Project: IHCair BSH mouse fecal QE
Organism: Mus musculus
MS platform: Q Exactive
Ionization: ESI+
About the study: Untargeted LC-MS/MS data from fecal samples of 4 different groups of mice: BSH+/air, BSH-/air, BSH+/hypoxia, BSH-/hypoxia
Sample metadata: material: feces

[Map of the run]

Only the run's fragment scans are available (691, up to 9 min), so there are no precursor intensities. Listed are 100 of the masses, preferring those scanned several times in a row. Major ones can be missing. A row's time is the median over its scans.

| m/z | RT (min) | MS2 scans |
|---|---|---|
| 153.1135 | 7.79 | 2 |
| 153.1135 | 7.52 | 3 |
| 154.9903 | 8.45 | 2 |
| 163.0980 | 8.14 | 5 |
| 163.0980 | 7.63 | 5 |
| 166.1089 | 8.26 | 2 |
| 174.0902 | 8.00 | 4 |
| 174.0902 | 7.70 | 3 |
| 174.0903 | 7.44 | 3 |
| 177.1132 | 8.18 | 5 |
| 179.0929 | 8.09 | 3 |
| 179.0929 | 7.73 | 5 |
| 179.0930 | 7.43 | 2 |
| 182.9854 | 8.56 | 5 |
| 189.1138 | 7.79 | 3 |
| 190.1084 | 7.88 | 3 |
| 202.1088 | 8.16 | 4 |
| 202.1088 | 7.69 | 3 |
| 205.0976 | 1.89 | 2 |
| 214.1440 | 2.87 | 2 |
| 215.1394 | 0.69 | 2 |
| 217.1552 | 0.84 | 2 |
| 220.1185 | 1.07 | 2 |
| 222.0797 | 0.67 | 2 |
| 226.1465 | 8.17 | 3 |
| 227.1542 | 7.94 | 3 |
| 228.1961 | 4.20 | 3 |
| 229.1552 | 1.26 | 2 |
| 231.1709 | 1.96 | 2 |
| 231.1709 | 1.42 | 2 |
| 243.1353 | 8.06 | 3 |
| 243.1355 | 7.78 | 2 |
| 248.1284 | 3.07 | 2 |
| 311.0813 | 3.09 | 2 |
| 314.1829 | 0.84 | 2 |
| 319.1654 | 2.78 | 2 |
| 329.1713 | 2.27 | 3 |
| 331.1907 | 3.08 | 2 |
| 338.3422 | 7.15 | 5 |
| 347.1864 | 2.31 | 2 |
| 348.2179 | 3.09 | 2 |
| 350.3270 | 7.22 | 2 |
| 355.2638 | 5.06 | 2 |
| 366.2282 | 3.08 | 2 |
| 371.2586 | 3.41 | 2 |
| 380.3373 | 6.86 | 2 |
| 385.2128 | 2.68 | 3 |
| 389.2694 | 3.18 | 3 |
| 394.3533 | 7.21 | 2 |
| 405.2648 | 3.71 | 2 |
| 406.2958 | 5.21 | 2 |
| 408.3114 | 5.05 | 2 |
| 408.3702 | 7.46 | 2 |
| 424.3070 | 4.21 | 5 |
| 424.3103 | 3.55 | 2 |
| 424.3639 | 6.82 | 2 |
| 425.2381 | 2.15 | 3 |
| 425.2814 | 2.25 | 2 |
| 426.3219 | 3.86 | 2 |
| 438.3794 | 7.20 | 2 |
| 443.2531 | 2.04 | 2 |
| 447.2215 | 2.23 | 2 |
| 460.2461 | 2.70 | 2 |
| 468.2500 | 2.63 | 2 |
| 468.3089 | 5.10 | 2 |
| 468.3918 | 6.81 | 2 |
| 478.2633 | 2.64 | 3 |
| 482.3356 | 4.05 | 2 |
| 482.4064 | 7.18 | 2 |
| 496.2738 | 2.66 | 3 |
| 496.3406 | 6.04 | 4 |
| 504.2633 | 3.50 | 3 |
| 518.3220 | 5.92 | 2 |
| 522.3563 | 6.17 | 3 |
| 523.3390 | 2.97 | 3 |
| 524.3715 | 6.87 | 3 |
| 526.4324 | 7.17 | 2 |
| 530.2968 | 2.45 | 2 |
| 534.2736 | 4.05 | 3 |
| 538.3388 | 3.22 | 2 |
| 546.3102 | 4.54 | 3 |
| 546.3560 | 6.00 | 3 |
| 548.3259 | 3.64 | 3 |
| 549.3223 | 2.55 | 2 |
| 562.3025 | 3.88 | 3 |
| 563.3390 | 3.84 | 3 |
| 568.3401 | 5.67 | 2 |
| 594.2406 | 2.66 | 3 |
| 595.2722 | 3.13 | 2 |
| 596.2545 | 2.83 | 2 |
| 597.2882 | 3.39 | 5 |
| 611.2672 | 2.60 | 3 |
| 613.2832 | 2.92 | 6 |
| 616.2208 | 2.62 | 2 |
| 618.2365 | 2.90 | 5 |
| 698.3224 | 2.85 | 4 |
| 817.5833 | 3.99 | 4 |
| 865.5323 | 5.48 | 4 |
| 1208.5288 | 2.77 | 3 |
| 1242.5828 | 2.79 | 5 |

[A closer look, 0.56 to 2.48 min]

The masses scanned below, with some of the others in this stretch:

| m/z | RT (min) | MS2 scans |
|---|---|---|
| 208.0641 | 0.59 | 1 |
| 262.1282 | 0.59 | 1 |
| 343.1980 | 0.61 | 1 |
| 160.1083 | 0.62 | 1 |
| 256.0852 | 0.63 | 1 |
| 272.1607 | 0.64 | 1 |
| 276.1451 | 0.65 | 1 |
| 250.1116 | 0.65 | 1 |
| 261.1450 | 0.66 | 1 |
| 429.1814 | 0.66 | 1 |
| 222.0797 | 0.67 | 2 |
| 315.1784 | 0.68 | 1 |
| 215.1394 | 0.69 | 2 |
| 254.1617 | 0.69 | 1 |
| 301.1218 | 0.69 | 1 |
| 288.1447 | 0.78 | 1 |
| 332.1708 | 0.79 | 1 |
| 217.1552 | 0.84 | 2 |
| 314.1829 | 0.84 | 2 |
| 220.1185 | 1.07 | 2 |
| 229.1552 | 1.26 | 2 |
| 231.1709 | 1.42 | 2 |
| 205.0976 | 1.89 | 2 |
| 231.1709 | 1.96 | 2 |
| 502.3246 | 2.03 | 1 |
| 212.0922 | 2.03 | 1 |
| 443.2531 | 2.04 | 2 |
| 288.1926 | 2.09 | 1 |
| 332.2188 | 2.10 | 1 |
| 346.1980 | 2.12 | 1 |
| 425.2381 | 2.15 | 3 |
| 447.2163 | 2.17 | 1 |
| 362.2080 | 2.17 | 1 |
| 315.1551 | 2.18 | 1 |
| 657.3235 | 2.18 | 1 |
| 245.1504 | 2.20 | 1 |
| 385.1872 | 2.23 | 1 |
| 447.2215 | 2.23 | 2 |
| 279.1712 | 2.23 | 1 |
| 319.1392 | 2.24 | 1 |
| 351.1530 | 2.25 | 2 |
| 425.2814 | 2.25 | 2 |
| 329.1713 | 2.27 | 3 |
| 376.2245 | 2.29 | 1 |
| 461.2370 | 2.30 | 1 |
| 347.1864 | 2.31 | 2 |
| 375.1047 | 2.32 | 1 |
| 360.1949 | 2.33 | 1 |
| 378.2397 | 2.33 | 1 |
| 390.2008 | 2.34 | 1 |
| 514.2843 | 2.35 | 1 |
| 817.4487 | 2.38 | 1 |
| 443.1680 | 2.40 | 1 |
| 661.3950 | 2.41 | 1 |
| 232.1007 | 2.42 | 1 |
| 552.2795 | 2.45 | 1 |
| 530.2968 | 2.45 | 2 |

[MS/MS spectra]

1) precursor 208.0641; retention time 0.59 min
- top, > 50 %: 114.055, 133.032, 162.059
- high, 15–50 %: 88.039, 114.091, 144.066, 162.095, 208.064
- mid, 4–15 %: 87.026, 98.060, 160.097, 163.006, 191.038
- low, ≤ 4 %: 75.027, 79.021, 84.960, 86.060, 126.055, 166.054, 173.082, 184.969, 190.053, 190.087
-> Likely formula C7H13NO4S ([M+H]+, ion C7H14NO4S+). Estimated probability 0.99. Class: Carboxylic acids and derivatives.
Assigned peaks: 87.026 C4H7S+ | 88.039 C3H6NO2+ | 98.060 C5H8NO+ | 114.055 C5H8NO2+ (C2H6O2S lost) | 114.091 C6H12NO+ (CH2O3S lost) | 133.032 C5H9O2S+ (C2H5NO2 lost) | 144.066 C6H10NO3+ (CH4OS lost) | 160.097 C7H14NO3+ (OS lost) | 162.059 C6H12NO2S+ (CH2O2 lost) | 163.006 C5H7O4S+ (C2H7N lost) | 191.038 C7H11O4S+ (NH3 lost) | 208.064 precursor
Possible structures for C7H13NO4S [M+H]+ (probability): 2-(carboxymethylamino)-4-methylsulfanylbutanoic acid, CSCCC(NCC(=O)O)C(=O)O, p=0.31 | 2-[(2-hydroxyacetyl)amino]-4-methylsulfanylbutanoic acid, CSCCC(NC(=O)CO)C(=O)O (in silico), p=0.03 | something else, p=0.66

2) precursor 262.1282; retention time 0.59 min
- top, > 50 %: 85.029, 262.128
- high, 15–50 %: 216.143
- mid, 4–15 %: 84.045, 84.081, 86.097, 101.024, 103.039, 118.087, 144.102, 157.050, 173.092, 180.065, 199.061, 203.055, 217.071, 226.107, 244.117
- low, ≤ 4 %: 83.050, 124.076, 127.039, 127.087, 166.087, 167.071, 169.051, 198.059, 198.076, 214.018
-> Fragments are those of a acylcarnitine. Mass fits CAR 4:1;O2, C11H19NO6, as [M+H]+.
Assigned peaks: 83.050 C5H7O+ | 84.045 C4H6NO+ | 84.081 C5H10N+ | 85.029 C4H5O2+ | 86.097 C5H12N+ | 101.024 C4H5O3+ | 103.039 C4H7O3+ | 118.087 C5H12NO2+ | 124.076 C7H10NO+ | 144.102 C7H14NO2+ | 157.050 C7H9O4+ | 180.065 C9H10NO3+ | 198.076 C9H12NO4+ | 199.061 C9H11O5+ | 203.055 C8H11O6+ (C3H9N lost) | 217.071 C9H13O6+ (C2H7N lost) | 226.107 C11H16NO4+ (2 H2O lost) | 262.128 precursor

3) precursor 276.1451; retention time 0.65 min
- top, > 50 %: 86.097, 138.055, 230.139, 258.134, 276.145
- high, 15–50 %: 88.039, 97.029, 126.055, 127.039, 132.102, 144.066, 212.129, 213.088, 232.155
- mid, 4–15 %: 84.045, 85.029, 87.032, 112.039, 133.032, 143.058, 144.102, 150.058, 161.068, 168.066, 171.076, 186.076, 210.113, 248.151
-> The ion is C12H22NO6+. Estimated probability 1.00.
Assigned peaks: 84.045 C4H6NO+ | 85.029 C4H5O2+ | 86.097 C5H12N+ | 88.039 C3H6NO2+ | 97.029 C5H5O2+ | 112.039 C5H6NO2+ | 126.055 C6H8NO2+ | 127.039 C6H7O3+ | 132.102 C6H14NO2+ | 138.055 C7H8NO2+ | 144.066 C6H10NO3+ | 144.102 C7H14NO2+ | 186.076 C8H12NO4+ (C4H10O2 lost) | 210.113 C11H16NO3+ | 212.129 C11H18NO3+ (CH2O2 + H2O lost) | 230.139 C11H20NO4+ (CH2O2 lost) | 232.155 C11H22NO4+ (CO2 lost) | 248.151 C11H22NO5+ (CO lost) | 258.134 C12H20NO5+ (H2O lost) | 276.145 precursor
Possible structures for C12H23NO7 [M+H-H2O]+ (probability): CC(C)CC(NC(C=O)C(O)C(O)C(O)CO)C(=O)O, p=0.24 | CC(C)CC(NCC(=O)C(O)C(O)C(O)CO)C(=O)O, p=0.06 | something else, p=0.70

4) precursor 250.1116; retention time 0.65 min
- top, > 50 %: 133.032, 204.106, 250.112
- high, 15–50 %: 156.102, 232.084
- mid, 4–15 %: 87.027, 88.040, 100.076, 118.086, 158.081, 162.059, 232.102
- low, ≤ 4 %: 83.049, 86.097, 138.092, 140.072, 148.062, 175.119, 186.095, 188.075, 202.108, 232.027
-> Likely formula C10H19NO4S ([M+H]+, ion C10H20NO4S+). Estimated probability 0.99. Class: Carboxylic acids and derivatives.
Assigned peaks: 86.097 C5H12N+ | 87.027 C4H7S+ | 88.040 C3H6NO2+ | 100.076 C5H10NO+ | 118.086 C5H12NO2+ | 133.032 C5H9O2S+ | 156.102 C8H14NO2+ (C2H6O2S lost) | 158.081 C7H12NO3+ (C3H8OS lost) | 162.059 C6H12NO2S+ (C4H8O2 lost) | 204.106 C9H18NO2S+ (CH2O2 lost) | 250.112 precursor

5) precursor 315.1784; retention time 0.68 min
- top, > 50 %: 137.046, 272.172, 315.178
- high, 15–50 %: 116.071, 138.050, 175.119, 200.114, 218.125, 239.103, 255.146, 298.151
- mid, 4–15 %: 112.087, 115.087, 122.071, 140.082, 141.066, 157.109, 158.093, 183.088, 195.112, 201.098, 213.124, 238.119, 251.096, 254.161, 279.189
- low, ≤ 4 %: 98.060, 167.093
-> Likely formula C12H22N6O4 ([M+H]+, ion C12H23N6O4+). Estimated probability 0.99. Class: Polypeptides.
Assigned peaks: 112.087 C5H10N3+ | 115.087 C5H11N2O+ | 116.071 C5H10NO2+ | 122.071 C6H8N3+ | 137.046 C5H5N4O+ | 140.082 C6H10N3O+ | 141.066 C6H9N2O2+ | 157.109 C6H13N4O+ | 158.093 C6H12N3O2+ | 175.119 C6H15N4O2+ | 183.088 C7H11N4O2+ | 195.112 C10H15N2O2+ | 200.114 C7H14N5O2+ | 201.098 C7H13N4O3+ | 213.124 C10H17N2O3+ | 218.125 C7H16N5O3+ (C5H7NO lost) | 238.119 C11H16N3O3+ (CH7N3O lost) | 254.161 C11H20N5O2+ (CH3NO2 lost) | 255.146 C11H19N4O3+ (CH4N2O lost) | 272.172 C11H22N5O3+ (HNCO lost) | 298.151 C12H20N5O4+ (NH3 lost) | 315.178 precursor

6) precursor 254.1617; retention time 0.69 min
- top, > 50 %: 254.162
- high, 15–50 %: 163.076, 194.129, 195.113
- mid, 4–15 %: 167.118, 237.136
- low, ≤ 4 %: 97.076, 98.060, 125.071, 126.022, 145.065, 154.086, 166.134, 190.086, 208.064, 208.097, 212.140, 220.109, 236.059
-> The ion is C11H20N5O2+. Estimated probability 0.98. Class: Carboxylic acids and derivatives.
Assigned peaks: 125.071 C6H9N2O+ | 166.134 C9H16N3+ (C2H4N2O2 lost) | 167.118 C9H15N2O+ (C2H5N3O lost) | 194.129 C10H16N3O+ (CH4N2O lost) | 195.113 C10H15N2O2+ (CH5N3 lost) | 237.136 C11H17N4O2+ (NH3 lost) | 254.162 precursor

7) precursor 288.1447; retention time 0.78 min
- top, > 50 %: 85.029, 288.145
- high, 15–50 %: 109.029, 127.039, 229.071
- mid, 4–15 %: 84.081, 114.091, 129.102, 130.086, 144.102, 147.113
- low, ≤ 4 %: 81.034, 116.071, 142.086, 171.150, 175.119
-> The ion is C13H22NO6+. Estimated probability 0.97. Class: Fatty Acyls.
Assigned peaks: 84.081 C5H10N+ | 85.029 C4H5O2+ | 109.029 C6H5O2+ | 114.091 C6H12NO+ | 127.039 C6H7O3+ | 130.086 C6H12NO2+ | 144.102 C7H14NO2+ | 229.071 C10H13O6+ (C3H9N lost) | 288.145 precursor

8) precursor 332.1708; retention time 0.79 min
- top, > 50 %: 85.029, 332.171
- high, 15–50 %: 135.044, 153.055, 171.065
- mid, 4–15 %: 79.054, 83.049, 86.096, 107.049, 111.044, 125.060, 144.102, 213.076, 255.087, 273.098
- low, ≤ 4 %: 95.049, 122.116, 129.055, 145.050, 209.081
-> The ion is C15H26NO7+. Estimated probability 0.98. Class: Fatty Acyls.
Assigned peaks: 79.054 C6H7+ | 83.049 C5H7O+ | 85.029 C4H5O2+ | 86.096 C5H12N+ | 107.049 C7H7O+ | 111.044 C6H7O2+ | 125.060 C7H9O2+ | 135.044 C8H7O2+ | 144.102 C7H14NO2+ | 145.050 C6H9O4+ | 153.055 C8H9O3+ | 171.065 C8H11O4+ | 213.076 C10H13O5+ | 255.087 C12H15O6+ | 273.098 C12H17O7+ (C3H9N lost) | 332.171 precursor

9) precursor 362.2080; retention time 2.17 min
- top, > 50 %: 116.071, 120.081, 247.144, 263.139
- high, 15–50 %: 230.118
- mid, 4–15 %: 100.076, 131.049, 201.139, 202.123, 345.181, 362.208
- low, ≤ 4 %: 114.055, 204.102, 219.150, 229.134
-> Tentatively Val-Phe-Pro, CC(C)C(N)C(=O)NC(Cc1ccccc1)C(=O)N1CCCC1C(=O)O or a related isomer (C19H27N3O4, [M+H]+). Estimated probability 0.52. Class: Carboxylic acids and derivatives.
Assigned peaks: 100.076 C5H10NO+ | 116.071 C5H10NO2+ | 120.081 C8H10N+ | 131.049 C9H7O+ | 201.139 C13H17N2+ | 202.123 C13H16NO+ | 230.118 C14H16NO2+ | 247.144 C14H19N2O2+ | 263.139 C14H19N2O3+ (C5H9NO lost) | 345.181 C19H25N2O4+ (NH3 lost) | 362.208 precursor

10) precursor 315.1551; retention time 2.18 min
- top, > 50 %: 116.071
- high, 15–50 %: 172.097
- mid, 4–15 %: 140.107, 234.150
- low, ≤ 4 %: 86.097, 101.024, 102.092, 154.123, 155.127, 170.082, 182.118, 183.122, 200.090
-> Tentative composition C14H23N2O6+. Another ion of the same compound would help confirm this. Estimated probability 0.57.
Assigned peaks: 116.071 C5H10NO2+ | 140.107 C8H14NO+ | 172.097 C8H14NO3+

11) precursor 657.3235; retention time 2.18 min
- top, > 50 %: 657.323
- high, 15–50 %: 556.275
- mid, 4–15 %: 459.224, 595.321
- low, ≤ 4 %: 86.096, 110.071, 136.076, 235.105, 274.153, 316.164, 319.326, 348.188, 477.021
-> Likely formula C30H46N6O9 ([M+Na]+, ion C30H46N6NaO9+). Estimated probability 0.79.
Assigned peaks: 86.096 C5H12N+ | 110.071 C5H8N3+ | 136.076 C8H10NO+ | 274.153 C13H21N3NaO2+ | 316.164 C15H23N3NaO3+ | 595.321 C29H44N6NaO6+ (CH2O3 lost) | 657.323 precursor

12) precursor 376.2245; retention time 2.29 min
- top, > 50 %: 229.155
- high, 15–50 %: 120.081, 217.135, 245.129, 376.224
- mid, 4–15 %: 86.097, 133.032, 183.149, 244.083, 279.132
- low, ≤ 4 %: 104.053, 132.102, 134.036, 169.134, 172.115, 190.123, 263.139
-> Tentative composition C20H30N3O4+. Estimated probability 0.70.
Assigned peaks: 86.097 C5H12N+ | 120.081 C8H10N+ | 183.149 C10H19N2O+ | 217.135 C13H17N2O+ | 229.155 C11H21N2O3+ | 245.129 C14H17N2O2+ | 376.224 precursor
Possible structures for C20H29N3O4 [M+H]+ (probability): Phe-Pro-Ile, CCC(C)C(NC(=O)C1CCCN1C(=O)C(N)Cc1ccccc1)C(=O)O, p=0.18 | something else, p=0.82

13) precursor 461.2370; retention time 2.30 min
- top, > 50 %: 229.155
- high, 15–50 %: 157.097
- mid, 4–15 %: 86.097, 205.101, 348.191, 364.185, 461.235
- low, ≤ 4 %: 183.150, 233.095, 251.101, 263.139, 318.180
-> Likely formula C21H34N4O6 ([M+Na]+, ion C21H34N4NaO6+). Estimated probability 0.74.
Assigned peaks: 86.097 C5H12N+ | 157.097 C7H13N2O2+ | 205.101 C16H13+ | 229.155 C11H21N2O3+ | 364.185 C16H27N3NaO5+ (C5H7NO lost) | 461.235 precursor

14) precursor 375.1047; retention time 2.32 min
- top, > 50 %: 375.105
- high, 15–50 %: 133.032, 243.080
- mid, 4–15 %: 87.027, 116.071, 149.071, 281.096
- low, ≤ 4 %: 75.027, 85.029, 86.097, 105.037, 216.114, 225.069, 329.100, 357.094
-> Formula candidates: C15H23N2O5S2+, score 0.77. Top candidate: [M+H]+ of C15H22N2O5S2. Assuming C15H23N2O5S2+: fragments: 281.096 C13H17N2O3S+, 243.080 C10H15N2O3S+, 225.069 C10H13N2O2S+, 149.071 C8H9N2O+, 133.032 C5H9O2S+, 116.071 C5H10NO2+, 105.037 C4H9OS+, 87.027 C4H7S+. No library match.

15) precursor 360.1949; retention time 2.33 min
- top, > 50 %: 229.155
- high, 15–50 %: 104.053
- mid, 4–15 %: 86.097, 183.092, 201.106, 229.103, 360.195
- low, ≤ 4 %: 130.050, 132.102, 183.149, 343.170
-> Tentatively Met-Pro-Ile, CCC(C)C(NC(=O)C1CCCN1C(=O)C(N)CCSC)C(=O)O or a related isomer (C16H29N3O4S, [M+H]+). Estimated probability 0.52.
Assigned peaks: 86.097 C5H12N+ | 104.053 C4H10NS+ | 183.092 C12H11N2+ | 201.106 C9H17N2OS+ | 229.155 C11H21N2O3+ | 360.195 precursor
Possible structures for C16H29N3O4S [M+H]+ (probability): Met-Pro-Ile, CCC(C)C(NC(=O)C1CCCN1C(=O)C(N)CCSC)C(=O)O, p=0.22 | Met-Pro-Leu, CSCCC(N)C(=O)N1CCCC1C(=O)NC(CC(C)C)C(=O)O, p=0.17 | something else, p=0.61

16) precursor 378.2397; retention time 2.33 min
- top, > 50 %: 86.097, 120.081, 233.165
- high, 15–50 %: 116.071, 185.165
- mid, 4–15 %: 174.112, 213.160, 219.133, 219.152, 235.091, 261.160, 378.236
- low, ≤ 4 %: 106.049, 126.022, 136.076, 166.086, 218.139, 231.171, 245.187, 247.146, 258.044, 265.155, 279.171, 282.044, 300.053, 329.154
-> Tentatively Ile-Val-Phe, CCC(C)C(N)C(=O)NC(C(=O)NC(Cc1ccccc1)C(=O)O)C(C)C or a related isomer (C20H31N3O4, [M+H]+). Estimated probability 0.52. Class: Polypeptides.
Assigned peaks: 86.097 C5H12N+ | 116.071 C5H10NO2+ | 120.081 C8H10N+ | 185.165 C10H21N2O+ | 213.160 C11H21N2O2+ | 233.165 C14H21N2O+ | 261.160 C15H21N2O2+ | 378.236 precursor
Possible structures for C20H31N3O4 [M+H]+ (probability): Ile-Val-Phe, CCC(C)C(N)C(=O)NC(C(=O)NC(Cc1ccccc1)C(=O)O)C(C)C, p=0.12 | Leu-Val-Phe, CC(C)CC(N)C(=O)NC(C(=O)NC(Cc1ccccc1)C(=O)O)C(C)C, p=0.10 | Val-Leu-Phe, CC(C)CC(NC(=O)C(N)C(C)C)C(=O)NC(Cc1ccccc1)C(=O)O, p=0.07 | Val-Ile-Phe, CCC(C)C(NC(=O)C(N)C(C)C)C(=O)NC(Cc1ccccc1)C(=O)O, p=0.06 | something else, p=0.65

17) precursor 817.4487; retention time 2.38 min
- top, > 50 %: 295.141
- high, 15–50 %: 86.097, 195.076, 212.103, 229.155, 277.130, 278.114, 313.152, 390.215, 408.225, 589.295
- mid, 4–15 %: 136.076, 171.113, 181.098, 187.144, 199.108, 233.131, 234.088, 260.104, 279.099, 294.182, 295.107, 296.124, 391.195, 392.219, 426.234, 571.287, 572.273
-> Tentative composition C39H61N8O11+. Estimated probability 0.65.
Assigned peaks: 86.097 C5H12N+ | 136.076 C8H10NO+ | 171.113 C8H15N2O2+ | 181.098 C9H13N2O2+ | 187.144 C9H19N2O2+ | 195.076 C9H11N2O3+ | 199.108 C9H15N2O3+ | 212.103 C9H14N3O3+ | 229.155 C11H21N2O3+ | 234.088 C11H12N3O3+ | 260.104 C13H14N3O3+ | 278.114 C13H16N3O4+ | 294.182 C15H24N3O3+ | 296.124 C13H18N3O5+ | 572.273 C28H38N5O8+ | 589.295 C23H41N8O10+

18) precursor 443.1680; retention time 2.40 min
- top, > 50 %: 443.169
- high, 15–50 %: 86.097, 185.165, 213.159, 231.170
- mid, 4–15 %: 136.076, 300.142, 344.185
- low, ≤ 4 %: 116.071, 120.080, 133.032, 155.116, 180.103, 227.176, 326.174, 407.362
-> Small ions: 136.076 C8H10NO+, 120.080 C8H10N+, 116.071 C5H10NO2+, 86.097 C5H12N+. Often a marker: 136.076 (tyrosine immonium), 86.097 (leucine or isoleucine immonium); isomers are possible. Formula candidates: C20H31N2O5S2+, score 0.14. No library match.

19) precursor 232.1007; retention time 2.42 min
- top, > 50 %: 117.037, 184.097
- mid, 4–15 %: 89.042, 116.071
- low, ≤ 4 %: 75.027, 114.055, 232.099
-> Likely 1-(4-methylsulfanylbutanoyl)pyrrolidine-2-carboxylic acid, CSCCCC(=O)N1CCCC1C(=O)O (C10H17NO3S, [M+H]+). Estimated probability 0.79. Class: Carboxylic acids and derivatives.
Assigned peaks: 89.042 C4H9S+ | 116.071 C5H10NO2+ | 117.037 C5H9OS+ | 184.097 C9H14NO3+ (CH4S lost) | 232.099 precursor
Possible structures for C10H17NO3S [M+H]+ (probability): 1-(4-methylsulfanylbutanoyl)pyrrolidine-2-carboxylic acid, CSCCCC(=O)N1CCCC1C(=O)O, p=0.79 | something else, p=0.21

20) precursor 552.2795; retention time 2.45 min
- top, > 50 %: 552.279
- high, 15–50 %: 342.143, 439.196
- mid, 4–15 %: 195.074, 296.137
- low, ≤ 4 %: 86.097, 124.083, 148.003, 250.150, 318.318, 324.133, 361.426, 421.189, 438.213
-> Tentatively CC(C)CC(NC(=O)C1CCCN1C(=O)C(Cc1ccccc1)NC(=O)C1CCCN1C(=O)CN)C(=O)O or a related isomer (C27H39N5O6, [M+Na]+). Estimated probability 0.52. Class: Polypeptides.
Assigned peaks: 86.097 C5H12N+ | 195.074 C7H12N2NaO3+ | 342.143 C16H21N3NaO4+ | 439.196 C21H28N4NaO5+ | 552.279 precursor

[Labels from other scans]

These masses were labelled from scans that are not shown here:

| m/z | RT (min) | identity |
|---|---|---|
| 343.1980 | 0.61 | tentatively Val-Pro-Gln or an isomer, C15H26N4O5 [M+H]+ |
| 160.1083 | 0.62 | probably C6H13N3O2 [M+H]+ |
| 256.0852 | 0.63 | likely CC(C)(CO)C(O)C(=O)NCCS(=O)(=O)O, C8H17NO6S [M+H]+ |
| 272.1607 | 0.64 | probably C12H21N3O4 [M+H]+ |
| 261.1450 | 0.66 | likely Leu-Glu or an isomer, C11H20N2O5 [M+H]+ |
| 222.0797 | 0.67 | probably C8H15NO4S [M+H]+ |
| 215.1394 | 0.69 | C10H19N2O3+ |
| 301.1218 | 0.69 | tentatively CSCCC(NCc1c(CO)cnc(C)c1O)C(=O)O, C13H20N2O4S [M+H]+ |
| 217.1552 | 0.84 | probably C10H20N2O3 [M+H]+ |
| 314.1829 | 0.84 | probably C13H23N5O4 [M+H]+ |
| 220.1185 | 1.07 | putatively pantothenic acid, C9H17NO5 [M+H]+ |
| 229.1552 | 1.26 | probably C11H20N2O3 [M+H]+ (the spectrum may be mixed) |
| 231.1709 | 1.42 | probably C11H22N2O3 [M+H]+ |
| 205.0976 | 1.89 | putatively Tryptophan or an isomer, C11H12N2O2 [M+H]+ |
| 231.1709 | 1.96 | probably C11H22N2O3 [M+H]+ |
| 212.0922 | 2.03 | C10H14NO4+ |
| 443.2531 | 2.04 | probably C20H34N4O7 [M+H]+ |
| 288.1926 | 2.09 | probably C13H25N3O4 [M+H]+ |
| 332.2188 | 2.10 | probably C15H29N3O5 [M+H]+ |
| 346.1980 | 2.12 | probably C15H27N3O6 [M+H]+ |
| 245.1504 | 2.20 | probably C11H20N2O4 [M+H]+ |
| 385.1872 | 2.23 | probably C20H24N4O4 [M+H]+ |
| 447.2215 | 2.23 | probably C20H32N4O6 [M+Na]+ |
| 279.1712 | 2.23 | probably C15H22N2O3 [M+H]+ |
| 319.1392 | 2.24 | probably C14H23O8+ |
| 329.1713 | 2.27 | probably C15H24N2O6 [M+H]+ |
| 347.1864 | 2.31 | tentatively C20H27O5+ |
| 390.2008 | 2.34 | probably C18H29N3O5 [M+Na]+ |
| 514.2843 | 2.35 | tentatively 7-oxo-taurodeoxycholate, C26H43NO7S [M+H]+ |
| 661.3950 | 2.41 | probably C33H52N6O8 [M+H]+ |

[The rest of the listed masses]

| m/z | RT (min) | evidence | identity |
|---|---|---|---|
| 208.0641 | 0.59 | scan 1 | probably C7H13NO4S [M+H]+ |
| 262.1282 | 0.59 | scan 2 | CAR 4:1;O2, C11H19NO6 [M+H]+ |
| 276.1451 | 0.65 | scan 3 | C12H22NO6+ |
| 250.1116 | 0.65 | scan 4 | probably C10H19NO4S [M+H]+ |
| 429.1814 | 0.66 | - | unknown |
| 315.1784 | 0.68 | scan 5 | probably C12H22N6O4 [M+H]+ |
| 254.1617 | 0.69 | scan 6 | C11H20N5O2+ |
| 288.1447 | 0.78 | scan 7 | C13H22NO6+ |
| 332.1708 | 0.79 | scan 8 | C15H26NO7+ |
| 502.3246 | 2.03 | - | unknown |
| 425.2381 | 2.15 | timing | probably [M+H]+ of the molecule that gives 447.2215 (C20H32N4O6) |
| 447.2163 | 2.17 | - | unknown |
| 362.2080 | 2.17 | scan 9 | tentatively Val-Phe-Pro or an isomer, C19H27N3O4 [M+H]+ |
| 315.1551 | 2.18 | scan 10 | tentatively C14H23N2O6+ |
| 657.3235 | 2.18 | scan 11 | probably C30H46N6O9 [M+Na]+ |
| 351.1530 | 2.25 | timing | probably [M+Na]+ of the molecule that gives 329.1713 (C15H24N2O6) |
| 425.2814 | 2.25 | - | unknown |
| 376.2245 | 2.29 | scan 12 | tentatively C20H30N3O4+ |
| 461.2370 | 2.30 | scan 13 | probably C21H34N4O6 [M+Na]+ |
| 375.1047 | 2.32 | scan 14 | unknown |
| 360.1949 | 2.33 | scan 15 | tentatively Met-Pro-Ile or an isomer, C16H29N3O4S [M+H]+ |
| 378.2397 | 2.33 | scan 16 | tentatively Ile-Val-Phe or an isomer, C20H31N3O4 [M+H]+ |
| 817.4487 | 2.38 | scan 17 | tentatively C39H61N8O11+ |
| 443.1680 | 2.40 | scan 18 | unknown |
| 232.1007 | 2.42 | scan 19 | likely 1-(4-methylsulfanylbutanoyl)pyrrolidine-2-carboxylic acid, C10H17NO3S [M+H]+ |
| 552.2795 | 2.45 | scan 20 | tentatively CC(C)CC(NC(=O)C1CCCN1C(=O)C(Cc1ccccc1)NC(=O)C1CCCN1C(=O)CN)C(=O)O or an isomer, C27H39N5O6 [M+Na]+ |
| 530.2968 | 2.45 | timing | probably [M+H]+ of the molecule that gives 552.2795 (C27H39N5O6) |

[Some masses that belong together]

- At 2.23 min, 2 masses probably come from one molecule, C20H32N4O6: 447.2215 [M+Na]+ and 425.2381 [M+H]+.
- At 2.27 min, 2 masses probably come from one molecule, C15H24N2O6: 329.1713 [M+H]+ and 351.1530 [M+Na]+.
- At 2.45 min, 2 masses probably come from one molecule, tentatively CC(C)CC(NC(=O)C1CCCN1C(=O)C(Cc1ccccc1)NC(=O)C1CCCN1C(=O)CN)C(=O)O or an isomer (C27H39N5O6): 552.2795 [M+Na]+ and 530.2968 [M+H]+.